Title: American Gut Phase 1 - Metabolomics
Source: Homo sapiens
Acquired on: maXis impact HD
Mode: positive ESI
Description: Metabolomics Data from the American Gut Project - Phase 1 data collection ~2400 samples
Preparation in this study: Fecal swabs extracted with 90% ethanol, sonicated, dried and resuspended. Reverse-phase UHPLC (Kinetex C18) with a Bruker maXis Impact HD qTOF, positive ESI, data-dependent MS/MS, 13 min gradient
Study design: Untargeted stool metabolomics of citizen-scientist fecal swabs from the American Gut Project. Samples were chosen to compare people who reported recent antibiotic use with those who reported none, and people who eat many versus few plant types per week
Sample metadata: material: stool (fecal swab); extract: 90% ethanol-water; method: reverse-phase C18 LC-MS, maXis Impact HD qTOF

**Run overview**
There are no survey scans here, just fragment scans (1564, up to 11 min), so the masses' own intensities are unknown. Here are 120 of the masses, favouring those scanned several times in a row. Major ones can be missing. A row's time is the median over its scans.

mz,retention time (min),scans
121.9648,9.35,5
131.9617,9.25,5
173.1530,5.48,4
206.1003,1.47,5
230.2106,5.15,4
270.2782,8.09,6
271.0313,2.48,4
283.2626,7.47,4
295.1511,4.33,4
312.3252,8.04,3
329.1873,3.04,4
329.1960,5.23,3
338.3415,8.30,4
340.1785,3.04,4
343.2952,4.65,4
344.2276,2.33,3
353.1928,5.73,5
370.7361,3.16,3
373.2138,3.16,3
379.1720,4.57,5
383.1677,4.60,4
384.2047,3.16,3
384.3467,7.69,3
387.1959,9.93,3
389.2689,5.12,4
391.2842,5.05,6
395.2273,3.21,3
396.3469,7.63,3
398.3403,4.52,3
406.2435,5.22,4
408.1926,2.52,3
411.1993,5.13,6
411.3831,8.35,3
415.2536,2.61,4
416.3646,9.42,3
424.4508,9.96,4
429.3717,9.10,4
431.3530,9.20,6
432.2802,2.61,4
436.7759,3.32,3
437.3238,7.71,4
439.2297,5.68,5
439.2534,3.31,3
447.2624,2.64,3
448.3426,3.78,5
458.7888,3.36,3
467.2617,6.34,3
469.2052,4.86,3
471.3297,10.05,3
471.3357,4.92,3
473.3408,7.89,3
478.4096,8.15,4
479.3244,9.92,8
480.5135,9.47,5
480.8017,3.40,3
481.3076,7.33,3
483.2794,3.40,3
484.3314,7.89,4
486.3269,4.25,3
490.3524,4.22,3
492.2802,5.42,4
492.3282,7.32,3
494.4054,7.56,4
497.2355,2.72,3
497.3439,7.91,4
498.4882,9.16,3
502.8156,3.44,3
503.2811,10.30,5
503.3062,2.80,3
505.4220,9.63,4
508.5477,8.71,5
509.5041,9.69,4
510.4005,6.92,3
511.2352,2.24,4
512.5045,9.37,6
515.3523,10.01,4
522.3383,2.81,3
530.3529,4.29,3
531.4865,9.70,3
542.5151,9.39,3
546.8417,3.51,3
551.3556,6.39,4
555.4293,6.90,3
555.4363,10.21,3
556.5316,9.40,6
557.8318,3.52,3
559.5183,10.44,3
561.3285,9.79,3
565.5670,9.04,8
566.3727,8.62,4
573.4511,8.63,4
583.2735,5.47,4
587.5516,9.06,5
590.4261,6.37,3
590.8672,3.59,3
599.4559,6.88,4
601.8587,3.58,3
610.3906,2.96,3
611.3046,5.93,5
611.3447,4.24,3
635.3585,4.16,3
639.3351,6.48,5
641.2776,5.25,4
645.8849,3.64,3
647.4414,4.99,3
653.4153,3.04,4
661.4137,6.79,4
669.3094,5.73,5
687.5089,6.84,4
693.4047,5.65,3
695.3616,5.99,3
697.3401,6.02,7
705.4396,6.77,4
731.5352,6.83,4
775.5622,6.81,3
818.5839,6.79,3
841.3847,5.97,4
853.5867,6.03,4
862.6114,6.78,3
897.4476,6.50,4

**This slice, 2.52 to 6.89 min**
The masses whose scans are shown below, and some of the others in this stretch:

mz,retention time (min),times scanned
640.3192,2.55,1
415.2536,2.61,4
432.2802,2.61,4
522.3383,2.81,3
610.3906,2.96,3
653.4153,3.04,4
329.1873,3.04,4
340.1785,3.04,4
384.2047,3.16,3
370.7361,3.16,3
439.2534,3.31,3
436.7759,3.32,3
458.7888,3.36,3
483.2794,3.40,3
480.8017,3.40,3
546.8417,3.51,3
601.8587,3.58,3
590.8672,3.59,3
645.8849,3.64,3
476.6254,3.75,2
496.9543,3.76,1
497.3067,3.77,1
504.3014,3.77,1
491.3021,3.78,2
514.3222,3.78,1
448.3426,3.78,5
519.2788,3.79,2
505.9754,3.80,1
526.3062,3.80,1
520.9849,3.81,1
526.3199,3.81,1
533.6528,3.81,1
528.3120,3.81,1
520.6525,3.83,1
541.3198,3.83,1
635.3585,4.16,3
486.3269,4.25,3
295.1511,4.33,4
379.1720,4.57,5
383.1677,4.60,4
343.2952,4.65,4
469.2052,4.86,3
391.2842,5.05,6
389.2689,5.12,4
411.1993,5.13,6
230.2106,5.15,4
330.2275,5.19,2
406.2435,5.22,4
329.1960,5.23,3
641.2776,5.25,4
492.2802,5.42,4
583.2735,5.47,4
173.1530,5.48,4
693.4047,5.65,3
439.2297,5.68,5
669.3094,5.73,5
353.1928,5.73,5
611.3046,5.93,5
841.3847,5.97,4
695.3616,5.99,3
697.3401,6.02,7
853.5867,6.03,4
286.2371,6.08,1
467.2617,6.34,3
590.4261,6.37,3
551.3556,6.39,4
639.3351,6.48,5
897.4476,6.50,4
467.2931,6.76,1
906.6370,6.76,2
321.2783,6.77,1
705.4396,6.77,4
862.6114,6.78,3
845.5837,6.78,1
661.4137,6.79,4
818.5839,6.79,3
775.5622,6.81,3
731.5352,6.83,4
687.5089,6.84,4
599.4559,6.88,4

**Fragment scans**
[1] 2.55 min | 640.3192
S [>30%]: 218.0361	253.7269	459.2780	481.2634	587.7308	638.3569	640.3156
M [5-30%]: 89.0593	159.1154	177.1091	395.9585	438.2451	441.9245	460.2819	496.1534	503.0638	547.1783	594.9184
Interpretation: Small ions: 159.1154 C12H15+, 89.0593 C4H9O2+. Commonly read as 89.0593 (polyethylene glycol unit), though other structures fit.

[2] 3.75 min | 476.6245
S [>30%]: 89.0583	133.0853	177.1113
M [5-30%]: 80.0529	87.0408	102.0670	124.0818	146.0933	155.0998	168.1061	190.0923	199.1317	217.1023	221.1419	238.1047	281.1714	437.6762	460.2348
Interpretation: Small ions: 133.0853 C6H13O3+, 89.0583 C4H9O2+. Commonly read as 133.0853 (polyethylene glycol unit), 89.0583 (polyethylene glycol unit), though other structures fit.

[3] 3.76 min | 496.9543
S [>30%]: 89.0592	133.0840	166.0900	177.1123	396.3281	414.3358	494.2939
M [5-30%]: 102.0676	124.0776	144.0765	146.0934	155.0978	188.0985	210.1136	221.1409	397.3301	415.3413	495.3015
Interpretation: Small ions: 89.0592 C4H9O2+. Commonly read as 89.0592 (polyethylene glycol unit), though other structures fit.

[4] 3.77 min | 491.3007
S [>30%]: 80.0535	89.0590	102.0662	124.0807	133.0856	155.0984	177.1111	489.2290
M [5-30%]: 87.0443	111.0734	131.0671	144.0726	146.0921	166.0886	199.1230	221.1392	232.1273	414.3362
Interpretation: Tentative composition C28H43O7+. Another ion of the same compound would help confirm this.
Peak assignments: 87.0443 C4H7O2+

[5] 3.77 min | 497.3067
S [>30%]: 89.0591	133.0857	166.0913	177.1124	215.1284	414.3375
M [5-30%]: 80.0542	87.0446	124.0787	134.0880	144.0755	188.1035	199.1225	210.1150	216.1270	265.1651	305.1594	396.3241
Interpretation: Small ions: 144.0755 C5H10N3O2+, 133.0857 C6H13O3+, 89.0591 C4H9O2+. Commonly read as 133.0857 (polyethylene glycol unit), 89.0591 (polyethylene glycol unit), though other structures fit.

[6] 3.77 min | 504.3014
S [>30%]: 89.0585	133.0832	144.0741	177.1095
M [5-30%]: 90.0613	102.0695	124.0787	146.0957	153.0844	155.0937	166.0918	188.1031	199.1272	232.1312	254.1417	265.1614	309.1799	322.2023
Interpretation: Tentative composition C21H46NO12+. This scan alone may not settle the call.

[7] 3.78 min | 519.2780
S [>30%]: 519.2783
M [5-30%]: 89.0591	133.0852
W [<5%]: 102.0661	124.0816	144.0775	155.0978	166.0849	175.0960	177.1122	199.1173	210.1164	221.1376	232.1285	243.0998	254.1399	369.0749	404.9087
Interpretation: Tentative composition C25H43O11+. This scan alone may not settle the call.
Peak assignments: 89.0591 C4H9O2+ | 133.0852 C6H13O3+ | 175.0960 C8H15O4+ | 177.1122 C8H17O4+ | 221.1376 C10H21O5+ | 243.0998 C15H15O3+ | 519.2783 C25H43O11+ precursor
Chance of each structure for C25H42O11 [M+H]+: O=Cc1ccc(OCCOCCOCCOCCOCCOCCOCCOCCOCCO)cc1 15% | other 85%

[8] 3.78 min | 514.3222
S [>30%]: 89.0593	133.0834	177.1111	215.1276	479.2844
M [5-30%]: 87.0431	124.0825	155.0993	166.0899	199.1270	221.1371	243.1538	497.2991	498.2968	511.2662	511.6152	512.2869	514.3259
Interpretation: Ion C23H48NO11+, likely [M+NH4]+ of C23H44O11; structure open.
Peak assignments: 87.0431 C4H7O2+ | 89.0593 C4H9O2+ | 177.1111 C8H17O4+ | 215.1276 C11H19O4+ | 221.1371 C10H21O5+ | 479.2844 C23H43O10+ loss of H2O + NH3
Chance of each structure for C23H44O11 [M+NH4]+: O=C(O)CCCCCCCC(=O)OCCOCCOCCOCCOCCOCCOCCO (in silico) 18% | other 82%

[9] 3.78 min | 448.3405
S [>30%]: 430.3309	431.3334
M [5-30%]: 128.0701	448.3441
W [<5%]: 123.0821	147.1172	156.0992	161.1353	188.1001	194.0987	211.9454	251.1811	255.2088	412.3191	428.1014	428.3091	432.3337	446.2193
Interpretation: Composition C27H46NO4+; not identified further. Likely class: Steroids and steroid derivatives. This scan alone may not settle the call.
Peak assignments: 128.0701 C6H10NO2+ | 430.3309 C27H44NO3+ loss of H2O | 448.3441 C27H46NO4+ precursor

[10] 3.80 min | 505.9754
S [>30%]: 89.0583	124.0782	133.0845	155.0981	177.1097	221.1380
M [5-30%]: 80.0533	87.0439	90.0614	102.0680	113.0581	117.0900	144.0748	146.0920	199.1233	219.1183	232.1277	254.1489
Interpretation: Small ions: 89.0583 C4H9O2+, 87.0439 C4H7O2+. Commonly read as 89.0583 (polyethylene glycol unit), though other structures fit.

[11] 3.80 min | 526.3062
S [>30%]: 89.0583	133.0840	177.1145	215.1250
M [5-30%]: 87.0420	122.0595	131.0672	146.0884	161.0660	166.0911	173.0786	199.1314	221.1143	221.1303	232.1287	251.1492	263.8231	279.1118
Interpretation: Small ions: 89.0583 C4H9O2+. Commonly read as 89.0583 (polyethylene glycol unit), though other structures fit.

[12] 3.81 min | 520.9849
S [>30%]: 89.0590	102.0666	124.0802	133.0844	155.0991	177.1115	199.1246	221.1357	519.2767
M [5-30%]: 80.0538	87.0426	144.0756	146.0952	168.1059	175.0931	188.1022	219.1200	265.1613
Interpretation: Small ions: 146.0952 C10H12N+, 144.0756 C5H10N3O2+, 89.0590 C4H9O2+, 87.0426 C4H7O2+. Commonly read as 89.0590 (polyethylene glycol unit), though other structures fit.

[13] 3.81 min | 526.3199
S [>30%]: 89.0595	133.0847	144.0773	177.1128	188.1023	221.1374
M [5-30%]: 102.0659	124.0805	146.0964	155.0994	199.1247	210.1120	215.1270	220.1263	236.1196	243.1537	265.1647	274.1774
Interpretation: Small ions: 146.0964 C10H12N+, 89.0595 C4H9O2+. Commonly read as 89.0595 (polyethylene glycol unit), though other structures fit.

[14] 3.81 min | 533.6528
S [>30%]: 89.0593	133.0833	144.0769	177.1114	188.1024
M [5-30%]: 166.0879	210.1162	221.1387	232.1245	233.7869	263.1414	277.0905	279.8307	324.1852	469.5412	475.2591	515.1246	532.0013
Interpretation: Small ions: 89.0593 C4H9O2+. Commonly read as 89.0593 (polyethylene glycol unit), though other structures fit.

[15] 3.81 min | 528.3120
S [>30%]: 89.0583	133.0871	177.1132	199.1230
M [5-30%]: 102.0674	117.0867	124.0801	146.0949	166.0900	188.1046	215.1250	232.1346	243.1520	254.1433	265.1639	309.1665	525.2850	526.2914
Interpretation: Tentatively [N-]=[N+]=NCCOCCOCCOCCOCCOCCOCCOCCOCCOCCOCCO (C22H45N3O11, [M+H]+). This scan alone may not settle the call.
Peak assignments: 89.0583 C4H9O2+ | 133.0871 C9H11N+• | 146.0949 C10H12N+ | 177.1132 C11H15NO+• | 199.1230 C13H15N2+ | 265.1639 C12H25O6+
Chance of each structure for C22H45N3O11 [M+H]+: [N-]=[N+]=NCCOCCOCCOCCOCCOCCOCCOCCOCCOCCOCCO 63% | other 37%

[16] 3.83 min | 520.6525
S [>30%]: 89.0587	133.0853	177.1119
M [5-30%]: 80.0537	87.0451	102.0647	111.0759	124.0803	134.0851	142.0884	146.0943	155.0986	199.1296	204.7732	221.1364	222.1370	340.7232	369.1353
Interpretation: Small ions: 133.0853 C6H13O3+, 102.0647 C3H8N3O+, 89.0587 C4H9O2+. Commonly read as 133.0853 (polyethylene glycol unit), 89.0587 (polyethylene glycol unit), though other structures fit.

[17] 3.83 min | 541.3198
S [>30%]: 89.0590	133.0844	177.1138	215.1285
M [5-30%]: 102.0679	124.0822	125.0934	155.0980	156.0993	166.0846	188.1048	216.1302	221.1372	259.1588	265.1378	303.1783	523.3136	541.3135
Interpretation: Composition C25H49O12+; not identified further. This scan alone may not settle the call.

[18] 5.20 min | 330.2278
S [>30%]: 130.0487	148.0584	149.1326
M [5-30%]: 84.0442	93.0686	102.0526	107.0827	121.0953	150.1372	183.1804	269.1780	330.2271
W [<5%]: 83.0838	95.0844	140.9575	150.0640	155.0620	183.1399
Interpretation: Composition C17H32NO5+; not identified further. Likely class: Carboxylic acids and derivatives.
Peak assignments: 84.0442 C4H6NO+ | 93.0686 C7H9+ | 130.0487 C5H8NO3+ | 149.1326 C11H17+ | 330.2271 C17H32NO5+ precursor

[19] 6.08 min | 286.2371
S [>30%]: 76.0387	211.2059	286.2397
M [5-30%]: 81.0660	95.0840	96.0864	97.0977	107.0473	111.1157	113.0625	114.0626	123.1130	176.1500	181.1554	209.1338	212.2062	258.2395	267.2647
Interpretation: Tentative composition C16H32NO3+. The call may need more than this one scan.

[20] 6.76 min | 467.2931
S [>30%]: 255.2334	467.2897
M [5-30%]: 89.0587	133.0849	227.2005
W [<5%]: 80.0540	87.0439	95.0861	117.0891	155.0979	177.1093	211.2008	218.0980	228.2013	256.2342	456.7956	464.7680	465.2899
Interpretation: Tentative composition C28H39N2O4+. This scan alone may not settle the call.

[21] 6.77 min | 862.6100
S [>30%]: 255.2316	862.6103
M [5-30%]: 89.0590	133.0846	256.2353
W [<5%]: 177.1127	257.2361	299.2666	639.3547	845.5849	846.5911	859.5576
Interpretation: Likely CCCCCCCCCCCCCC(=O)OCCOCCOCCOCCOCCOCCOCCOCCOCCOCCOCCOCCOCCOCCO or a close isomer (C42H84O16, [M+NH4]+). Likely class: Fatty Acyls.
Peak assignments: 89.0590 C4H9O2+ | 133.0846 C6H13O3+ | 255.2316 C16H31O2+ | 862.6103 C42H88NO16+ precursor

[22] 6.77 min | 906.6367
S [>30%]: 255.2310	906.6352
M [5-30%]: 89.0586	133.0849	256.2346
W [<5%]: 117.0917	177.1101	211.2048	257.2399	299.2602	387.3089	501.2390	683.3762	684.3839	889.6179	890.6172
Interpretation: Likely CCCCCCCCCCCCCC(=O)OCCOCCOCCOCCOCCOCCOCCOCCOCCOCCOCCOCCOCCOCCOCCO or a close isomer (C44H88O17, [M+NH4]+).
Peak assignments: 89.0586 C4H9O2+ | 133.0849 C6H13O3+ | 255.2310 C16H31O2+ | 906.6352 C44H92NO17+ precursor

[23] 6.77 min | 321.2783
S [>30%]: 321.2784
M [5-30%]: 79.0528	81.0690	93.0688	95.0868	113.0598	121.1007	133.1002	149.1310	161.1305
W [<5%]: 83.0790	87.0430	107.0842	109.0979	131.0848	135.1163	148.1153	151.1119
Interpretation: Composition C21H37O2+; not identified further.
Peak assignments: 79.0528 C6H7+ | 81.0690 C6H9+ | 87.0430 C4H7O2+ | 93.0688 C7H9+ | 107.0842 C8H11+ | 113.0598 C6H9O2+ | 121.1007 C9H13+ | 131.0848 C10H11+ | 133.1002 C10H13+ | 135.1163 C10H15+ | 149.1310 C11H17+ | 321.2784 C21H37O2+ precursor

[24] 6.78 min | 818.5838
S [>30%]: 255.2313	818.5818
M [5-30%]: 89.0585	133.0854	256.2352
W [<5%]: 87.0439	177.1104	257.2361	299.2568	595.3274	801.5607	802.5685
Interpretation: Likely CCCCCCCCCCCCCC(=O)OCCOCCOCCOCCOCCOCCOCCOCCOCCOCCOCCOCCOCCO or a close isomer (C40H80O15, [M+NH4]+).
Peak assignments: 89.0585 C4H9O2+ | 133.0854 C6H13O3+ | 255.2313 C16H31O2+ | 818.5818 C40H84NO15+ precursor

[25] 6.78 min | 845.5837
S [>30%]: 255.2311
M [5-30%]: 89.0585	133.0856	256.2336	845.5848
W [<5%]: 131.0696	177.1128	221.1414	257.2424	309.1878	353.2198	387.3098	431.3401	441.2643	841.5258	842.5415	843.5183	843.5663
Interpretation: Comes out with scan 21, and the two masses fit one molecule, C42H84O16, as [M+NH4]+ there and [M+H]+ here. [M+H]+ of C42H84O16; a weak lead is CCCCCCCCCCCCCC(=O)OCCOCCOCCOCCOCCOCCOCCOCCOCCOCCOCCOCCOCCOCCO or something close to it.
Peak assignments: 89.0585 C4H9O2+ | 133.0856 C6H13O3+ | 255.2311 C16H31O2+ | 845.5848 C42H85O16+ precursor

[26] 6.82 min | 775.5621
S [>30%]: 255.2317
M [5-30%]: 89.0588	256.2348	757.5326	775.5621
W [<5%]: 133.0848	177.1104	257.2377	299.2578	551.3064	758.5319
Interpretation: Tentative composition C39H81O14+. What was isolated is the M+2 isotope of that ion.

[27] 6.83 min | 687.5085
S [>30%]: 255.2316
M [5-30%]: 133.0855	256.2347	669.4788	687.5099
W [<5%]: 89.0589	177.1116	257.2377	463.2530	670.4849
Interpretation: Tentative composition C35H73O12+. What was isolated is the M+2 isotope of that ion.

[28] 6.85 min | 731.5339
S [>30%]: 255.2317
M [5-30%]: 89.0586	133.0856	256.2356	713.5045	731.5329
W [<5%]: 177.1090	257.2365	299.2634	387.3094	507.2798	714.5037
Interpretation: Small ions: 133.0856 C6H13O3+, 89.0586 C4H9O2+.

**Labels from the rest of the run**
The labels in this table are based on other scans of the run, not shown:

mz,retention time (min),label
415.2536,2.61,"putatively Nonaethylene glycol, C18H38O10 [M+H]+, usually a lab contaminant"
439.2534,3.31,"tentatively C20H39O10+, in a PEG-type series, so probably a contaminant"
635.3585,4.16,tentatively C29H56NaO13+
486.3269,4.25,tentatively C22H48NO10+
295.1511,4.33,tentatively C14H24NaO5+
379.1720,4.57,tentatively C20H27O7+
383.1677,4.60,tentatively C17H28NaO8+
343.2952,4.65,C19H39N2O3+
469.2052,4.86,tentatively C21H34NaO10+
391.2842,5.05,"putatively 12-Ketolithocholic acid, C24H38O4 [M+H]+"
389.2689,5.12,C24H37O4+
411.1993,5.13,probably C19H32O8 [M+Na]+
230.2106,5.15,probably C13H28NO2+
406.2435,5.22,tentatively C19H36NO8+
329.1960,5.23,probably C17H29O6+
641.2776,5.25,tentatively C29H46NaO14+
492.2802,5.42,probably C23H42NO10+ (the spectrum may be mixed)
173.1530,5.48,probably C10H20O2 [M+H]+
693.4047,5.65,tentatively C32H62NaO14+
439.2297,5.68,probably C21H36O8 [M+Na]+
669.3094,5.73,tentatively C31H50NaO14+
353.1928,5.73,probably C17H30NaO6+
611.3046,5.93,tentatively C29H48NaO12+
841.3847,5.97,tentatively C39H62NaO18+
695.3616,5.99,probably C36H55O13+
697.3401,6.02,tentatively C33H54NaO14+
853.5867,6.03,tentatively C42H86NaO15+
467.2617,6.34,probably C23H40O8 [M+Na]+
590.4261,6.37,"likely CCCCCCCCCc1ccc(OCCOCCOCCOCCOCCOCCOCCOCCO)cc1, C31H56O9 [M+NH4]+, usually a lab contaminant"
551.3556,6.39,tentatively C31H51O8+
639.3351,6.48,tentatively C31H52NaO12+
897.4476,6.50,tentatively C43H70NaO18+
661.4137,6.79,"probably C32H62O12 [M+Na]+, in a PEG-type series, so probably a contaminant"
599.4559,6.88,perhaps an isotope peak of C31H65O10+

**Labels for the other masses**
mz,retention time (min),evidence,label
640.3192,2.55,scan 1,unknown
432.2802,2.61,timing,"probably [M+NH4]+ of the molecule that gives 415.2536 (putatively Nonaethylene glycol), usually a lab contaminant"
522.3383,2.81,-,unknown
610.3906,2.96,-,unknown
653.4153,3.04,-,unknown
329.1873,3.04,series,"probably a PEG-type polymer or detergent, in a series with steps of C2H4O"
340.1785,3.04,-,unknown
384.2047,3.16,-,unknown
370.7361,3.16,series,"probably a PEG-type polymer or detergent, in a series with steps of C2H4O"
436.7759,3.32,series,"probably a PEG-type polymer or detergent, in a series with steps of C2H4O"
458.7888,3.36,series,"probably a PEG-type polymer or detergent, in a series with steps of C2H4O"
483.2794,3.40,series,"probably a PEG-type polymer or detergent, in a series with steps of C2H4O"
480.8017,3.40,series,"probably a PEG-type polymer or detergent, in a series with steps of C2H4O"
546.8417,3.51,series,"probably a PEG-type polymer or detergent, in a series with steps of C2H4O"
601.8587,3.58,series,"probably a PEG-type polymer or detergent, in a series with steps of C2H4O"
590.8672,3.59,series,"probably a PEG-type polymer or detergent, in a series with steps of C2H4O"
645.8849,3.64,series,"probably a PEG-type polymer or detergent, in a series with steps of C2H4O"
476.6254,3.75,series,"probably a PEG-type polymer or detergent, in a series with steps of C2H4O"
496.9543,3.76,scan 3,unknown
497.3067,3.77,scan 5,unknown
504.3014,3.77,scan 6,tentatively C21H46NO12+
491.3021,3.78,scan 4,"tentatively C28H43O7+, in a PEG-type series, so probably a contaminant"
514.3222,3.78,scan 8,probably C23H44O11 [M+NH4]+
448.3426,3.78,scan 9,probably C27H46NO4+
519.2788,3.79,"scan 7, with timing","tentatively C25H43O11+, though it may just be [M+Na]+ of the molecule that gives 514.3222 (C23H44O11)"
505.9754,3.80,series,"probably a PEG-type polymer or detergent, in a series with steps of C2H4O"
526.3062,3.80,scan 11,unknown
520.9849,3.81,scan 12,unknown
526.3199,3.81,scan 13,unknown
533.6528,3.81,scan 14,unknown
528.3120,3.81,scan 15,"tentatively [N-]=[N+]=NCCOCCOCCOCCOCCOCCOCCOCCOCCOCCOCCO, C22H45N3O11 [M+H]+, usually a lab contaminant"
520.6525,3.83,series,"probably a PEG-type polymer or detergent, in a series with steps of C2H4O"
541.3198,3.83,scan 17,"probably C25H49O12+, in a PEG-type series, so probably a contaminant"
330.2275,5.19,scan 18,C17H32NO5+
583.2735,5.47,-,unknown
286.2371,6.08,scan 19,tentatively C16H32NO3+
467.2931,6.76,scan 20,tentatively C28H39N2O4+
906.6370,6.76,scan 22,"likely CCCCCCCCCCCCCC(=O)OCCOCCOCCOCCOCCOCCOCCOCCOCCOCCOCCOCCOCCOCCOCCO or an isomer, C44H88O17 [M+NH4]+, usually a lab contaminant"
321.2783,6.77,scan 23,C21H37O2+
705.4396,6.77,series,"probably a PEG-type polymer or detergent, in a series with steps of C2H4O"
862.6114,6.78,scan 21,"likely CCCCCCCCCCCCCC(=O)OCCOCCOCCOCCOCCOCCOCCOCCOCCOCCOCCOCCOCCOCCO or an isomer, C42H84O16 [M+NH4]+, usually a lab contaminant"
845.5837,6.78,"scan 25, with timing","probably [M+H]+ of the molecule that gives 862.6114 (C42H84O16), usually a lab contaminant"
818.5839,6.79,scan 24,"likely CCCCCCCCCCCCCC(=O)OCCOCCOCCOCCOCCOCCOCCOCCOCCOCCOCCOCCOCCO or an isomer, C40H80O15 [M+NH4]+, usually a lab contaminant"
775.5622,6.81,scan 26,perhaps an isotope peak of C39H81O14+
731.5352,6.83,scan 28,unknown
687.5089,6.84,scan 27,perhaps an isotope peak of C35H73O12+

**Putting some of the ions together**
- At 2.61 min, 2 masses probably come from one molecule, putatively Nonaethylene glycol (C18H38O10), usually a lab contaminant: 415.2536 [M+H]+ and 432.2802 [M+NH4]+.
- At 6.78 min, 2 masses probably come from one molecule, likely CCCCCCCCCCCCCC(=O)OCCOCCOCCOCCOCCOCCOCCOCCOCCOCCOCCOCCOCCOCCO or an isomer (C42H84O16), usually a lab contaminant: 862.6114 [M+NH4]+ and 845.5837 [M+H]+.